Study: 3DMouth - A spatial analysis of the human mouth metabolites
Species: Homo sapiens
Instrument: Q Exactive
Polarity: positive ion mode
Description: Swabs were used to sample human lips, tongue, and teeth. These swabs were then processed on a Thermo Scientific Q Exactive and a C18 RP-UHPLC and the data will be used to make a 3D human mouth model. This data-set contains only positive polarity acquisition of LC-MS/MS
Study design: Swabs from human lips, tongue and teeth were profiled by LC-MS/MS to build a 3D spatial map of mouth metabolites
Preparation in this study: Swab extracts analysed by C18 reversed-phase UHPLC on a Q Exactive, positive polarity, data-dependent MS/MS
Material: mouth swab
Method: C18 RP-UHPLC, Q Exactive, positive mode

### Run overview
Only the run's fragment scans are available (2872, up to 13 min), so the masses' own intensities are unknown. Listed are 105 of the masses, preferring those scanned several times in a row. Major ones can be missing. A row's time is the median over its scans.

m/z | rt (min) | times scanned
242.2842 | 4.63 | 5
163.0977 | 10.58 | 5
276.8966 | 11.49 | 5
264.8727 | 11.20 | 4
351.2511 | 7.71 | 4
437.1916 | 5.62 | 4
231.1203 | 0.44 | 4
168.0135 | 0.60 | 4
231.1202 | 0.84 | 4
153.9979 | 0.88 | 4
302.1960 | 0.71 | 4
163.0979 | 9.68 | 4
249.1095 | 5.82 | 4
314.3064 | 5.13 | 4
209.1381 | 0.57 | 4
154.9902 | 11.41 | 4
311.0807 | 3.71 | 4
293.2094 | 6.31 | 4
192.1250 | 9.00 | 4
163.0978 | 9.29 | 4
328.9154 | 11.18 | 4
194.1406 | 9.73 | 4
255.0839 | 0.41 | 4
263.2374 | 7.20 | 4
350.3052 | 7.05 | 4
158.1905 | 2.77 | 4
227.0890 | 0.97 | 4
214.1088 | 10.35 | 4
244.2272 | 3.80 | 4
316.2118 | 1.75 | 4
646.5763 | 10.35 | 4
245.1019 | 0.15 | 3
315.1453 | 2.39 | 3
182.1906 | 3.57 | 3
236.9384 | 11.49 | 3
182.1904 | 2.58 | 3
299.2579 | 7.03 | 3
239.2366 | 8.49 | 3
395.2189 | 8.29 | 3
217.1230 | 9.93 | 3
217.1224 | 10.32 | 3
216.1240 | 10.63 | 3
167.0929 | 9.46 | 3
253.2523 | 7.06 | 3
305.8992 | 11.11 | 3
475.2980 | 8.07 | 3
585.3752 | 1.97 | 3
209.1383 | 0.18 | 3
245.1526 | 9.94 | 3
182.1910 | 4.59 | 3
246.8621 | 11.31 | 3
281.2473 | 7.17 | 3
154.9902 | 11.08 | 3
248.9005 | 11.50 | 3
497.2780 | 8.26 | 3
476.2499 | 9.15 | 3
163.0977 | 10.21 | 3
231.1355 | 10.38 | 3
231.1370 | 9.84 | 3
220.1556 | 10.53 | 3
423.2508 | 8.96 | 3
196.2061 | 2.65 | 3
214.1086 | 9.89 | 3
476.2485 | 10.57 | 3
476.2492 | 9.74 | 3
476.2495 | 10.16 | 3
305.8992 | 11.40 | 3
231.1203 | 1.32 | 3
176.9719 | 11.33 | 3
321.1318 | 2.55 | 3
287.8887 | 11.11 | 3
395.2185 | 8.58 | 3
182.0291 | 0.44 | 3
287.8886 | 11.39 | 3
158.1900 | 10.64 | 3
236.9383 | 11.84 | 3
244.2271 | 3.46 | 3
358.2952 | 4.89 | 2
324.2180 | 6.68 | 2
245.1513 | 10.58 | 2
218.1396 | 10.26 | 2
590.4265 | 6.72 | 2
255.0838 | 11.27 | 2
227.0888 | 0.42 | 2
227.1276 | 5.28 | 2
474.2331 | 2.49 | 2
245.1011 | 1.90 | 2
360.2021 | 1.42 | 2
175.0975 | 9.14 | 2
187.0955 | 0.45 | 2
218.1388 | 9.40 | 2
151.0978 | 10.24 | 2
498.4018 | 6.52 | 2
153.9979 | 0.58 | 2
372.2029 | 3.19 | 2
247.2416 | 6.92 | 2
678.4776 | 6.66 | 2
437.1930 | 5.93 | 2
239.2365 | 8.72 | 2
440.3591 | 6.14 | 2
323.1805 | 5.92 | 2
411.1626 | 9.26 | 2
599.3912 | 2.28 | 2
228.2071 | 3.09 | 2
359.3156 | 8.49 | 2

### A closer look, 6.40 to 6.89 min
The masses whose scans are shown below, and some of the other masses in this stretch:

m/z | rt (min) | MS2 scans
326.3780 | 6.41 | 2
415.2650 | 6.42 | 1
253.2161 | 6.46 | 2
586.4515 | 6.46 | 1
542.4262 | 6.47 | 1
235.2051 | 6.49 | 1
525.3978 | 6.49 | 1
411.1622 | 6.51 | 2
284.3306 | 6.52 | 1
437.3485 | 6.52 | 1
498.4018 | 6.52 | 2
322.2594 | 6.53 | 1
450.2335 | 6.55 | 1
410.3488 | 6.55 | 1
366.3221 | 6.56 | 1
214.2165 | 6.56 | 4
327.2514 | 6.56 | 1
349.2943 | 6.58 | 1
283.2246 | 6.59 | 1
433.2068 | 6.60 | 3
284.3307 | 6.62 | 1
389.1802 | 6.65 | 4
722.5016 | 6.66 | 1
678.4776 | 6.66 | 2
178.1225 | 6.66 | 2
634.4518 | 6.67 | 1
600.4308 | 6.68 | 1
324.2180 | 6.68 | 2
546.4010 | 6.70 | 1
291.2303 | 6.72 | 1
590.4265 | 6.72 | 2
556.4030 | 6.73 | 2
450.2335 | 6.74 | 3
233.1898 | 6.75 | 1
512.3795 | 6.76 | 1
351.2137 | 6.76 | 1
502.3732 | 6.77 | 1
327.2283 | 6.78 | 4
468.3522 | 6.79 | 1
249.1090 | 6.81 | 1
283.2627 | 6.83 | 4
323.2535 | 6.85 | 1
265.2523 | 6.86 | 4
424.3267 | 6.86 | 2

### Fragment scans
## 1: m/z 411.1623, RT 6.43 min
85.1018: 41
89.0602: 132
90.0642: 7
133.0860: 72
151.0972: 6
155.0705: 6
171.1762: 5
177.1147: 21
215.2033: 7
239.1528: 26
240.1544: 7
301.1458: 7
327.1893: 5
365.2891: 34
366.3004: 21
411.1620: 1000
Ion C18H28NaO9+, likely [M+Na]+ of C18H28O9; structure open. This ion alone may not settle the call.
Peak assignments:
- m/z 411.1620 precursor
- m/z 155.0705 C8H11O3+
- m/z 151.0972 C6H15O4+
- m/z 133.0860 C6H13O3+
- m/z 89.0602 C4H9O2+
- m/z 85.1018 C6H13+

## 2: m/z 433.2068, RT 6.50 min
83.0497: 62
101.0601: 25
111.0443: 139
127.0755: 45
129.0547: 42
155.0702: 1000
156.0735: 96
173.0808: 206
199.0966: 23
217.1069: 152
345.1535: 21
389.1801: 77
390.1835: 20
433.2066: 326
[M+H]+ of C20H32O10; best candidate, uncertain: 1,4,7,14,17,20-hexaoxacyclohexacosane-8,13,21,26-tetrone, O=C1CCCCC(=O)OCCOCCOC(=O)CCCCC(=O)OCCOCCO1. Likely class: Carboxylic acids and derivatives.
Ranked candidates for C20H32O10 [M+H]+:
- 1,4,7,14,17,20-hexaoxacyclohexacosane-8,13,21,26-tetrone, O=C1CCCCC(=O)OCCOCCOC(=O)CCCCC(=O)OCCOCCO1, p=0.67
- other, p=0.33
Peak assignments:
- m/z 433.2066 precursor
- m/z 389.1801 C18H29O9+ loss of C2H4O
- m/z 217.1069 C10H17O5+
- m/z 173.0808 C8H13O4+
- m/z 155.0702 C8H11O3+
- m/z 129.0547 C6H9O3+
- m/z 127.0755 C7H11O2+
- m/z 111.0443 C6H7O2+
- m/z 83.0497 C5H7O+

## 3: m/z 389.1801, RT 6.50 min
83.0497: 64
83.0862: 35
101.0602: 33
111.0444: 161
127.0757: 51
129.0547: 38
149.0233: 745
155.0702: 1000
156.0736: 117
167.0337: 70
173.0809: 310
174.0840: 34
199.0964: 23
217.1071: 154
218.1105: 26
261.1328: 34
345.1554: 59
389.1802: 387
[M+H]+ of C18H28O9; best candidate, uncertain: 1,4,7,14,17-pentaoxacyclotricosane-8,13,18,23-tetrone, O=C1CCCCC(=O)OCCOC(=O)CCCCC(=O)OCCOCCO1.
Ranked candidates for C18H28O9 [M+H]+:
- 1,4,7,14,17-pentaoxacyclotricosane-8,13,18,23-tetrone, O=C1CCCCC(=O)OCCOC(=O)CCCCC(=O)OCCOCCO1, p=0.65
- other, p=0.35
Peak assignments:
- m/z 389.1802 precursor
- m/z 345.1554 C16H25O8+ loss of C2H4O
- m/z 217.1071 C10H17O5+
- m/z 173.0809 C8H13O4+
- m/z 167.0337 C8H7O4+
- m/z 155.0702 C8H11O3+
- m/z 149.0233 C8H5O3+
- m/z 127.0757 C7H11O2+
- m/z 111.0444 C6H7O2+
- m/z 83.0497 C5H7O+

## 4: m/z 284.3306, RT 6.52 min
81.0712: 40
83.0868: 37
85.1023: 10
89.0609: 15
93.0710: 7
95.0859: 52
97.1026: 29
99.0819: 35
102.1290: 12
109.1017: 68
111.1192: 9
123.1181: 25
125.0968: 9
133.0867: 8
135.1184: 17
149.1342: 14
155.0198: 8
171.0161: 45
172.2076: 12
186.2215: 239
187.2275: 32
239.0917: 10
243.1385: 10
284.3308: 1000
Composition C19H42N+; not identified further. Likely class: Organonitrogen compounds. A better scan would help confirm this.
Peak assignments:
- m/z 284.3308 precursor
- m/z 186.2215 C12H28N+ loss of C7H14
- m/z 172.2076 C11H26N+
- m/z 102.1290 C6H16N+
- m/z 97.1026 C7H13+
- m/z 85.1023 C6H13+
- m/z 83.0868 C6H11+

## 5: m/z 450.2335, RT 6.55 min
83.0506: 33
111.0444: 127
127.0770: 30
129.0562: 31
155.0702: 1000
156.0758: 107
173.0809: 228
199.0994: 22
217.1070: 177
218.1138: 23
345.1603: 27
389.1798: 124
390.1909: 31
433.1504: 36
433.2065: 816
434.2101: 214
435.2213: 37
Likely 1,4,7,14,17,20-hexaoxacyclohexacosane-8,13,21,26-tetrone, O=C1CCCCC(=O)OCCOCCOC(=O)CCCCC(=O)OCCOCCO1 (C20H32O10, [M+NH4]+). Likely class: Carboxylic acids and derivatives.
Ranked candidates for C20H32O10 [M+NH4]+:
- 1,4,7,14,17,20-hexaoxacyclohexacosane-8,13,21,26-tetrone, O=C1CCCCC(=O)OCCOCCOC(=O)CCCCC(=O)OCCOCCO1, p=0.74
- other, p=0.26
Peak assignments:
- m/z 433.2065 C20H33O10+ loss of NH3
- m/z 389.1798 C18H29O9+ loss of C2H7NO
- m/z 217.1070 C10H17O5+
- m/z 173.0809 C8H13O4+
- m/z 155.0702 C8H11O3+
- m/z 111.0444 C6H7O2+

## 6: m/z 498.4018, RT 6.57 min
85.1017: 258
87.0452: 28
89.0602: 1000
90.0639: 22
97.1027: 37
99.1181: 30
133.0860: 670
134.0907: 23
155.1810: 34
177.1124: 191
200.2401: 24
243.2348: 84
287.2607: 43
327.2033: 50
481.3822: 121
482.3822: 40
[M+NH4]+ of C25H52O8; a weak lead is CCCCCCCCCCCOCCOCCOCCOCCOCCOCCOCCO or something close to it.
Peak assignments:
- m/z 327.2033 C14H31O8+
- m/z 243.2348 C15H31O2+
- m/z 177.1124 C8H17O4+
- m/z 133.0860 C6H13O3+
- m/z 89.0602 C4H9O2+
- m/z 85.1017 C6H13+

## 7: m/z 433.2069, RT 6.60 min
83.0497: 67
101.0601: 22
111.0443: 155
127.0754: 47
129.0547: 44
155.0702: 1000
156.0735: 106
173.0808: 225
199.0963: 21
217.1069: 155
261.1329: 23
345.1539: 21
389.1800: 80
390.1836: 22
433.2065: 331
[M+H]+ of C20H32O10; best candidate, uncertain: 1,4,7,14,17,20-hexaoxacyclohexacosane-8,13,21,26-tetrone, O=C1CCCCC(=O)OCCOCCOC(=O)CCCCC(=O)OCCOCCO1. Likely class: Carboxylic acids and derivatives.
Ranked candidates for C20H32O10 [M+H]+:
- 1,4,7,14,17,20-hexaoxacyclohexacosane-8,13,21,26-tetrone, O=C1CCCCC(=O)OCCOCCOC(=O)CCCCC(=O)OCCOCCO1, p=0.67
- other, p=0.33
Peak assignments:
- m/z 433.2065 precursor
- m/z 389.1800 C18H29O9+ loss of C2H4O
- m/z 217.1069 C10H17O5+
- m/z 173.0808 C8H13O4+
- m/z 155.0702 C8H11O3+
- m/z 129.0547 C6H9O3+
- m/z 127.0754 C7H11O2+
- m/z 111.0443 C6H7O2+
- m/z 83.0497 C5H7O+

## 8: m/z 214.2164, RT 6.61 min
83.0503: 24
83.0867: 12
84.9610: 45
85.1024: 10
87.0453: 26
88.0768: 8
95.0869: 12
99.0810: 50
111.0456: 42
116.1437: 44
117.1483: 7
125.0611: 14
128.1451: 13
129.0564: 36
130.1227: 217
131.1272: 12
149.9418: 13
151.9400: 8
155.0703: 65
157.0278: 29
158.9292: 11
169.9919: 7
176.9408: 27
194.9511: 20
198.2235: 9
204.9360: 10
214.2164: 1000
Best ion formula, uncertain: C13H28NO+. A better scan would help confirm this.
Peak assignments:
- m/z 214.2164 precursor
- m/z 130.1227 C7H16NO+ loss of C6H12
- m/z 128.1451 C8H18N+ loss of C5H10O
- m/z 116.1437 C7H18N+ loss of C6H10O
- m/z 99.0810 C6H11O+
- m/z 95.0869 C7H11+
- m/z 85.1024 C6H13+
- m/z 83.0867 C6H11+
- m/z 83.0503 C5H7O+

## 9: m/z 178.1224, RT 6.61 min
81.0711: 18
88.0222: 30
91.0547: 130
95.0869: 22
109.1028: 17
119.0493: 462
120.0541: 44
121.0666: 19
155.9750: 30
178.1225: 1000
Composition C11H16NO+; not identified further. A better scan would help confirm this.
Peak assignments:
- m/z 178.1225 precursor
- m/z 121.0666 C8H9O+ loss of C3H7N
- m/z 119.0493 C8H7O+ loss of C3H9N
- m/z 95.0869 C7H11+ loss of C4H5NO
- m/z 91.0547 C7H7+ loss of C4H9NO

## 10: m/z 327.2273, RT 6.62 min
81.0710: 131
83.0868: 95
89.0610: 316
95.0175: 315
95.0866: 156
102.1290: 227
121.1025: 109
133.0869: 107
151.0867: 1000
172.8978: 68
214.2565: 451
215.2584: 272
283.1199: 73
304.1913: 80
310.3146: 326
Best ion formula, uncertain: C20H32NaO2+. This ion alone may not settle the call.

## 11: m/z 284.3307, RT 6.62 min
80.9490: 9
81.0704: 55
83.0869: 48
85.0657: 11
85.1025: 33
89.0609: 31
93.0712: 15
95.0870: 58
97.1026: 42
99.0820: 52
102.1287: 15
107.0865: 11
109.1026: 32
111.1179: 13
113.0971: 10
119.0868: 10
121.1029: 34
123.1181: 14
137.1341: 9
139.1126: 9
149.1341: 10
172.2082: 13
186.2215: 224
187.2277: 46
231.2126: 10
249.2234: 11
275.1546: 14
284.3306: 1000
Composition C19H42N+; not identified further. A better scan would help confirm this.
Peak assignments:
- m/z 284.3306 precursor
- m/z 186.2215 C12H28N+ loss of C7H14
- m/z 111.1179 C8H15+
- m/z 102.1287 C6H16N+
- m/z 97.1026 C7H13+
- m/z 85.1025 C6H13+
- m/z 83.0869 C6H11+

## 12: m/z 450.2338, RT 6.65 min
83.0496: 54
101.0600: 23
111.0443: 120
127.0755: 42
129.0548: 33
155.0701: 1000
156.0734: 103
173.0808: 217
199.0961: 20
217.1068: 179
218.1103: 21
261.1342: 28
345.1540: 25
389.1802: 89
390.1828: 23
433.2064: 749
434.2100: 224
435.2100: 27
Likely 1,4,7,14,17,20-hexaoxacyclohexacosane-8,13,21,26-tetrone, O=C1CCCCC(=O)OCCOCCOC(=O)CCCCC(=O)OCCOCCO1 (C20H32O10, [M+NH4]+). Likely class: Carboxylic acids and derivatives.
Ranked candidates for C20H32O10 [M+NH4]+:
- 1,4,7,14,17,20-hexaoxacyclohexacosane-8,13,21,26-tetrone, O=C1CCCCC(=O)OCCOCCOC(=O)CCCCC(=O)OCCOCCO1, p=0.74
- other, p=0.26
Peak assignments:
- m/z 433.2064 C20H33O10+ loss of NH3
- m/z 389.1802 C18H29O9+ loss of C2H7NO
- m/z 217.1068 C10H17O5+
- m/z 173.0808 C8H13O4+
- m/z 155.0701 C8H11O3+
- m/z 127.0755 C7H11O2+
- m/z 111.0443 C6H7O2+
- m/z 83.0496 C5H7O+

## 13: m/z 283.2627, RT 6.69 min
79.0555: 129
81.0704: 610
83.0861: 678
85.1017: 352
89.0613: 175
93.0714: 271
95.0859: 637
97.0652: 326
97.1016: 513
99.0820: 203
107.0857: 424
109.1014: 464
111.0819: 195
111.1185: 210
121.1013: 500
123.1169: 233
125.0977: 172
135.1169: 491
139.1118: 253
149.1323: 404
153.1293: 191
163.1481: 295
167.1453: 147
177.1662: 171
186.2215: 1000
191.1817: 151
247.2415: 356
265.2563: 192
Composition C18H35O2+; not identified further. A better scan would help confirm this.
Peak assignments:
- m/z 247.2415 C18H31+ loss of 2 H2O
- m/z 153.1293 C10H17O+
- m/z 149.1323 C11H17+
- m/z 139.1118 C9H15O+
- m/z 135.1169 C10H15+
- m/z 125.0977 C8H13O+
- m/z 123.1169 C9H15+
- m/z 121.1013 C9H13+
- m/z 111.1185 C8H15+
- m/z 111.0819 C7H11O+
- m/z 109.1014 C8H13+
- m/z 107.0857 C8H11+
- m/z 99.0820 C6H11O+
- m/z 97.1016 C7H13+
- m/z 97.0652 C6H9O+
- m/z 95.0859 C7H11+
- m/z 93.0714 C7H9+
- m/z 85.1017 C6H13+
- m/z 83.0861 C6H11+
- m/z 81.0704 C6H9+
- m/z 79.0555 C6H7+

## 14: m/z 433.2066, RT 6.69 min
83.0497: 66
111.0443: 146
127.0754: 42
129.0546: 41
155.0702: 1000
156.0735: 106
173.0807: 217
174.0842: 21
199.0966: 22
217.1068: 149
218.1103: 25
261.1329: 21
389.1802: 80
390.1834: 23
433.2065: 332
[M+H]+ of C20H32O10; best candidate, uncertain: 1,4,7,14,17,20-hexaoxacyclohexacosane-8,13,21,26-tetrone, O=C1CCCCC(=O)OCCOCCOC(=O)CCCCC(=O)OCCOCCO1. Likely class: Carboxylic acids and derivatives.
Ranked candidates for C20H32O10 [M+H]+:
- 1,4,7,14,17,20-hexaoxacyclohexacosane-8,13,21,26-tetrone, O=C1CCCCC(=O)OCCOCCOC(=O)CCCCC(=O)OCCOCCO1, p=0.67
- other, p=0.33
Peak assignments:
- m/z 433.2065 precursor
- m/z 389.1802 C18H29O9+ loss of C2H4O
- m/z 217.1068 C10H17O5+
- m/z 173.0807 C8H13O4+
- m/z 155.0702 C8H11O3+
- m/z 129.0546 C6H9O3+
- m/z 127.0754 C7H11O2+
- m/z 111.0443 C6H7O2+
- m/z 83.0497 C5H7O+

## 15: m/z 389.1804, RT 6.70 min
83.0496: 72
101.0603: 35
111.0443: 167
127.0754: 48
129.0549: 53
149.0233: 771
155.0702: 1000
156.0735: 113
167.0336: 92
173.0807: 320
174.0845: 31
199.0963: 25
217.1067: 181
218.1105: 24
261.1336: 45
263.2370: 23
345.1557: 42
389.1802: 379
[M+H]+ of C18H28O9; best candidate, uncertain: 1,4,7,14,17-pentaoxacyclotricosane-8,13,18,23-tetrone, O=C1CCCCC(=O)OCCOC(=O)CCCCC(=O)OCCOCCO1.
Ranked candidates for C18H28O9 [M+H]+:
- 1,4,7,14,17-pentaoxacyclotricosane-8,13,18,23-tetrone, O=C1CCCCC(=O)OCCOC(=O)CCCCC(=O)OCCOCCO1, p=0.65
- other, p=0.35
Peak assignments:
- m/z 389.1802 precursor
- m/z 345.1557 C16H25O8+ loss of C2H4O
- m/z 261.1336 C12H21O6+
- m/z 217.1067 C10H17O5+
- m/z 173.0807 C8H13O4+
- m/z 167.0336 C8H7O4+
- m/z 155.0702 C8H11O3+
- m/z 149.0233 C8H5O3+
- m/z 129.0549 C6H9O3+
- m/z 127.0754 C7H11O2+
- m/z 111.0443 C6H7O2+
- m/z 83.0496 C5H7O+

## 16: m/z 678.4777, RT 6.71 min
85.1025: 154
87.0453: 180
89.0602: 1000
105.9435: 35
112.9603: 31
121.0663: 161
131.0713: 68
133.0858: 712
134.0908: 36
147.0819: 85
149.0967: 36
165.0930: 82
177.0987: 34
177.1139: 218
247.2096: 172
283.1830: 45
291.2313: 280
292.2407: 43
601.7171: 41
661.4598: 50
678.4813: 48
[M+NH4]+ of C35H64O11; a weak lead is CCCCCCCCCc1ccc(OCCOCCOCCOCCOCCOCCOCCOCCOCCOCCO)cc1 or something close to it.
Ranked candidates for C35H64O11 [M+NH4]+:
- CCCCCCCCCc1ccc(OCCOCCOCCOCCOCCOCCOCCOCCOCCOCCO)cc1, p=0.17
- CCCCCCC(C)(C)c1ccc(OCCOCCOCCOCCOCCOCCOCCOCCOCCOCCO)cc1, p=0.14
- CC(C)CC(C)CC(C)c1ccc(OCCOCCOCCOCCOCCOCCOCCOCCOCCOCCO)cc1, p=0.06
- other, p=0.63
Peak assignments:
- m/z 678.4813 precursor
- m/z 661.4598 C35H65O11+ loss of NH3
- m/z 291.2313 C19H31O2+
- m/z 177.1139 C8H17O4+
- m/z 165.0930 C10H13O2+
- m/z 147.0819 C10H11O+
- m/z 133.0858 C6H13O3+
- m/z 131.0713 C6H11O3+
- m/z 121.0663 C8H9O+
- m/z 89.0602 C4H9O2+
- m/z 87.0453 C4H7O2+
- m/z 85.1025 C6H13+

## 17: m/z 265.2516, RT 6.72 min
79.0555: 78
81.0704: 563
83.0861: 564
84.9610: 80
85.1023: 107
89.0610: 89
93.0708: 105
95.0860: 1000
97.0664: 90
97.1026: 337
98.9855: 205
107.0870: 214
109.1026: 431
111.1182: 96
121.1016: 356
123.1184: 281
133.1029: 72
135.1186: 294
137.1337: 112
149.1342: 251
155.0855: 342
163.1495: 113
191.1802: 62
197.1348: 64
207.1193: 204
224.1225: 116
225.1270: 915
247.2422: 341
Losses from the precursor: H2O to 247.2422. Fragments with one fitting formula: 163.1495 C12H19+, 137.1337 C10H17+, 121.1016 C9H13+, 111.1182 C8H15+, 95.0860 C7H11+, 93.0708 C7H9+, 85.1023 C6H13+, 83.0861 C6H11+, 81.0704 C6H9+, 79.0555 C6H7+. Formula: undetermined. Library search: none.

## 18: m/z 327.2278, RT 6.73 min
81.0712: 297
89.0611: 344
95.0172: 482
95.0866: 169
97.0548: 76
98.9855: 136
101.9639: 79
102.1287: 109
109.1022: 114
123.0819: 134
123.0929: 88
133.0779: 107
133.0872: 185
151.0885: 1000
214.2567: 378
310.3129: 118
Fragments with one fitting formula: 123.0929 C7H11N2+, 123.0819 C8H11O+, 109.1022 C8H13+, 102.1287 C6H16N+, 95.0866 C7H11+, 89.0611 C4H9O2+, 81.0712 C6H9+. Often a marker: 89.0611 (polyethylene glycol unit); isomers are possible. Formula: undetermined. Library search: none.

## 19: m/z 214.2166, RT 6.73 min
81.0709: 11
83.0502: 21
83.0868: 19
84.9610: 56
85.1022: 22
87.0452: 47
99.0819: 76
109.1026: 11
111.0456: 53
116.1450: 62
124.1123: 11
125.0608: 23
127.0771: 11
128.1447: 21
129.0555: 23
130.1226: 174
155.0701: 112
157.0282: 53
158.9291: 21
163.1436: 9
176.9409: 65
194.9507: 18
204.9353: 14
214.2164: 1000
Best ion formula, uncertain: C13H28NO+. A better scan would help confirm this.

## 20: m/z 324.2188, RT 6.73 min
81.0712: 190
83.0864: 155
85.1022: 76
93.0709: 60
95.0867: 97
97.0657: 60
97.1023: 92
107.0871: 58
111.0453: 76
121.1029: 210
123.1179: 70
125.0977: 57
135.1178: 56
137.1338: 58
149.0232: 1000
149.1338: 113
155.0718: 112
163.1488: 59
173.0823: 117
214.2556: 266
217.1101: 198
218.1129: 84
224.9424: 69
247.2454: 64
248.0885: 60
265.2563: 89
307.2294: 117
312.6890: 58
Composition C18H30NO4+; not identified further. A better scan would help confirm this.
Ranked candidates for C18H26O4 [M+NH4]+:
- Dipentyl phthalate, CCCCCOC(=O)c1ccccc1C(=O)OCCCCC, p=0.06
- CCCCOC(=O)c1ccccc1C(=O)OC(CC)C(C)C, p=0.04
- other, p=0.90
Peak assignments:
- m/z 173.0823 C8H13O4+
- m/z 163.1488 C12H19+
- m/z 155.0718 C8H11O3+
- m/z 149.1338 C11H17+
- m/z 149.0232 C8H5O3+
- m/z 137.1338 C10H17+
- m/z 135.1178 C10H15+
- m/z 125.0977 C8H13O+
- m/z 123.1179 C9H15+
- m/z 121.1029 C9H13+
- m/z 111.0453 C6H7O2+
- m/z 107.0871 C8H11+
- m/z 97.1023 C7H13+
- m/z 97.0657 C6H9O+
- m/z 95.0867 C7H11+
- m/z 93.0709 C7H9+
- m/z 85.1022 C6H13+
- m/z 83.0864 C6H11+
- m/z 81.0712 C6H9+

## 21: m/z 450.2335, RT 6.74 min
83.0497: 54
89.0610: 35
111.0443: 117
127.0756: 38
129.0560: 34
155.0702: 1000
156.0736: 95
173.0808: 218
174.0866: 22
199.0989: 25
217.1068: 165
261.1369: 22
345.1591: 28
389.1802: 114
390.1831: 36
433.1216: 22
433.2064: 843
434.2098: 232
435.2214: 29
Likely 1,4,7,14,17,20-hexaoxacyclohexacosane-8,13,21,26-tetrone, O=C1CCCCC(=O)OCCOCCOC(=O)CCCCC(=O)OCCOCCO1 (C20H32O10, [M+NH4]+). Likely class: Carboxylic acids and derivatives.
Ranked candidates for C20H32O10 [M+NH4]+:
- 1,4,7,14,17,20-hexaoxacyclohexacosane-8,13,21,26-tetrone, O=C1CCCCC(=O)OCCOCCOC(=O)CCCCC(=O)OCCOCCO1, p=0.74
- other, p=0.26
Peak assignments:
- m/z 433.2064 C20H33O10+ loss of NH3
- m/z 389.1802 C18H29O9+ loss of C2H7NO
- m/z 217.1068 C10H17O5+
- m/z 173.0808 C8H13O4+
- m/z 155.0702 C8H11O3+
- m/z 111.0443 C6H7O2+
- m/z 83.0497 C5H7O+

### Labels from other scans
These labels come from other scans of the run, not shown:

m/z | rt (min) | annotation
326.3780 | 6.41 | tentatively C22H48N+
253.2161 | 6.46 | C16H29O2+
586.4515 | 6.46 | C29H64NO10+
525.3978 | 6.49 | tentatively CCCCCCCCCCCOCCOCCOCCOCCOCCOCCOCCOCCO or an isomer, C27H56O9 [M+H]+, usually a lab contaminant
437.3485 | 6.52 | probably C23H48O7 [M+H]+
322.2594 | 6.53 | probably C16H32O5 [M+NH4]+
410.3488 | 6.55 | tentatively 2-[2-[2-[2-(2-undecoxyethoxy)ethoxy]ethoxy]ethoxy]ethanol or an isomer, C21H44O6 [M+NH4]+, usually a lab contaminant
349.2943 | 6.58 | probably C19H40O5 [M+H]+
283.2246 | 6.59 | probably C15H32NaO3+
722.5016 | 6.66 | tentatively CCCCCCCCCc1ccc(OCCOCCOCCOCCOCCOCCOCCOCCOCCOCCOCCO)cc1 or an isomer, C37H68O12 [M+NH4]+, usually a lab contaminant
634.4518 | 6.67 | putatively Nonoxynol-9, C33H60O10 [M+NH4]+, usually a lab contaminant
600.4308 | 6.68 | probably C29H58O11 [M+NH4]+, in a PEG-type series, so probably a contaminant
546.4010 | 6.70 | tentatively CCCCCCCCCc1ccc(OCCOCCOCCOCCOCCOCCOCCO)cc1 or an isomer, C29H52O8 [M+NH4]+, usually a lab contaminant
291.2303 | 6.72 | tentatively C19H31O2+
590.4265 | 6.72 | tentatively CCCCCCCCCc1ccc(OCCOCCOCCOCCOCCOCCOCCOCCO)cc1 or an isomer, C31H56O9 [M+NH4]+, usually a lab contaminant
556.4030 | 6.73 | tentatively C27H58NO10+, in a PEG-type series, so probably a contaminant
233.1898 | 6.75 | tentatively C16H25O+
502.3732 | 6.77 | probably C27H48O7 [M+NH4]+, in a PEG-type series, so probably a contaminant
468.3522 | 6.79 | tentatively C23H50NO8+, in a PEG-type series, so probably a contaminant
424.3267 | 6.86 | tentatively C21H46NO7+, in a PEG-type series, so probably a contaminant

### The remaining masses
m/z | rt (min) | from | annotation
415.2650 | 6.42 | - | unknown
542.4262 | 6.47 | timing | probably [M+NH4]+ of the molecule that gives 525.3978 (tentatively CCCCCCCCCCCOCCOCCOCCOCCOCCOCCOCCOCCO or an isomer), usually a lab contaminant
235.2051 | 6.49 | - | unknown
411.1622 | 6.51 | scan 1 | probably C18H28O9 [M+Na]+
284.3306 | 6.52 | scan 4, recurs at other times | probably C19H42N+ (perhaps background, or a peak's tail)
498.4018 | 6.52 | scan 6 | tentatively CCCCCCCCCCCOCCOCCOCCOCCOCCOCCOCCO or an isomer, C25H52O8 [M+NH4]+, usually a lab contaminant
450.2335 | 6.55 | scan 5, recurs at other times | likely 1,4,7,14,17,20-hexaoxacyclohexacosane-8,13,21,26-tetrone, C20H32O10 [M+NH4]+, usually a lab contaminant (perhaps background, or a peak's tail)
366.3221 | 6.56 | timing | probably [M+NH4]+ of the molecule that gives 349.2943 (C19H40O5)
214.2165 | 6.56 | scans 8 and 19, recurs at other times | tentatively C13H28NO+ (perhaps background, or a peak's tail)
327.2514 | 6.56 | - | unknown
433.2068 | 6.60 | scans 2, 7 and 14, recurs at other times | tentatively 1,4,7,14,17,20-hexaoxacyclohexacosane-8,13,21,26-tetrone, C20H32O10 [M+H]+, usually a lab contaminant (perhaps background, or a peak's tail)
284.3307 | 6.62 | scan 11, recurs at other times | probably C19H42N+ (perhaps background, or a peak's tail)
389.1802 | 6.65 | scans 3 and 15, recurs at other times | tentatively 1,4,7,14,17-pentaoxacyclotricosane-8,13,18,23-tetrone, C18H28O9 [M+H]+, usually a lab contaminant (perhaps background, or a peak's tail)
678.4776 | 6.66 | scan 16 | tentatively CCCCCCCCCc1ccc(OCCOCCOCCOCCOCCOCCOCCOCCOCCOCCO)cc1 or an isomer, C35H64O11 [M+NH4]+, usually a lab contaminant
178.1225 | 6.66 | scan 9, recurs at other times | probably C11H16NO+ (perhaps background, or a peak's tail)
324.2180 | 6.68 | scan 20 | probably C18H30NO4+
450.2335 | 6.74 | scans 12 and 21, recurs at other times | likely 1,4,7,14,17,20-hexaoxacyclohexacosane-8,13,21,26-tetrone, C20H32O10 [M+NH4]+, usually a lab contaminant (perhaps background, or a peak's tail)
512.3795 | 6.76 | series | probably an ethoxylated polymer, in a series 44.026 Da apart in neutral mass
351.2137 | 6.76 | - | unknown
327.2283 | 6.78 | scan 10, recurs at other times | tentatively C20H32NaO2+ (perhaps background, or a peak's tail)
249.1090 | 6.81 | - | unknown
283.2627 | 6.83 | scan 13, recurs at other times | probably C18H35O2+ (perhaps background, or a peak's tail)
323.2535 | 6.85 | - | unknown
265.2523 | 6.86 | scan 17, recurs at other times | unknown (perhaps background, or a peak's tail)

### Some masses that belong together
- At 6.49 min, 2 masses probably come from one molecule, tentatively CCCCCCCCCCCOCCOCCOCCOCCOCCOCCOCCOCCO or an isomer (C27H56O9), usually a lab contaminant: 525.3978 [M+H]+ and 542.4262 [M+NH4]+.
- At 6.58 min, 2 masses probably come from one molecule, C19H40O5: 349.2943 [M+H]+ and 366.3221 [M+NH4]+.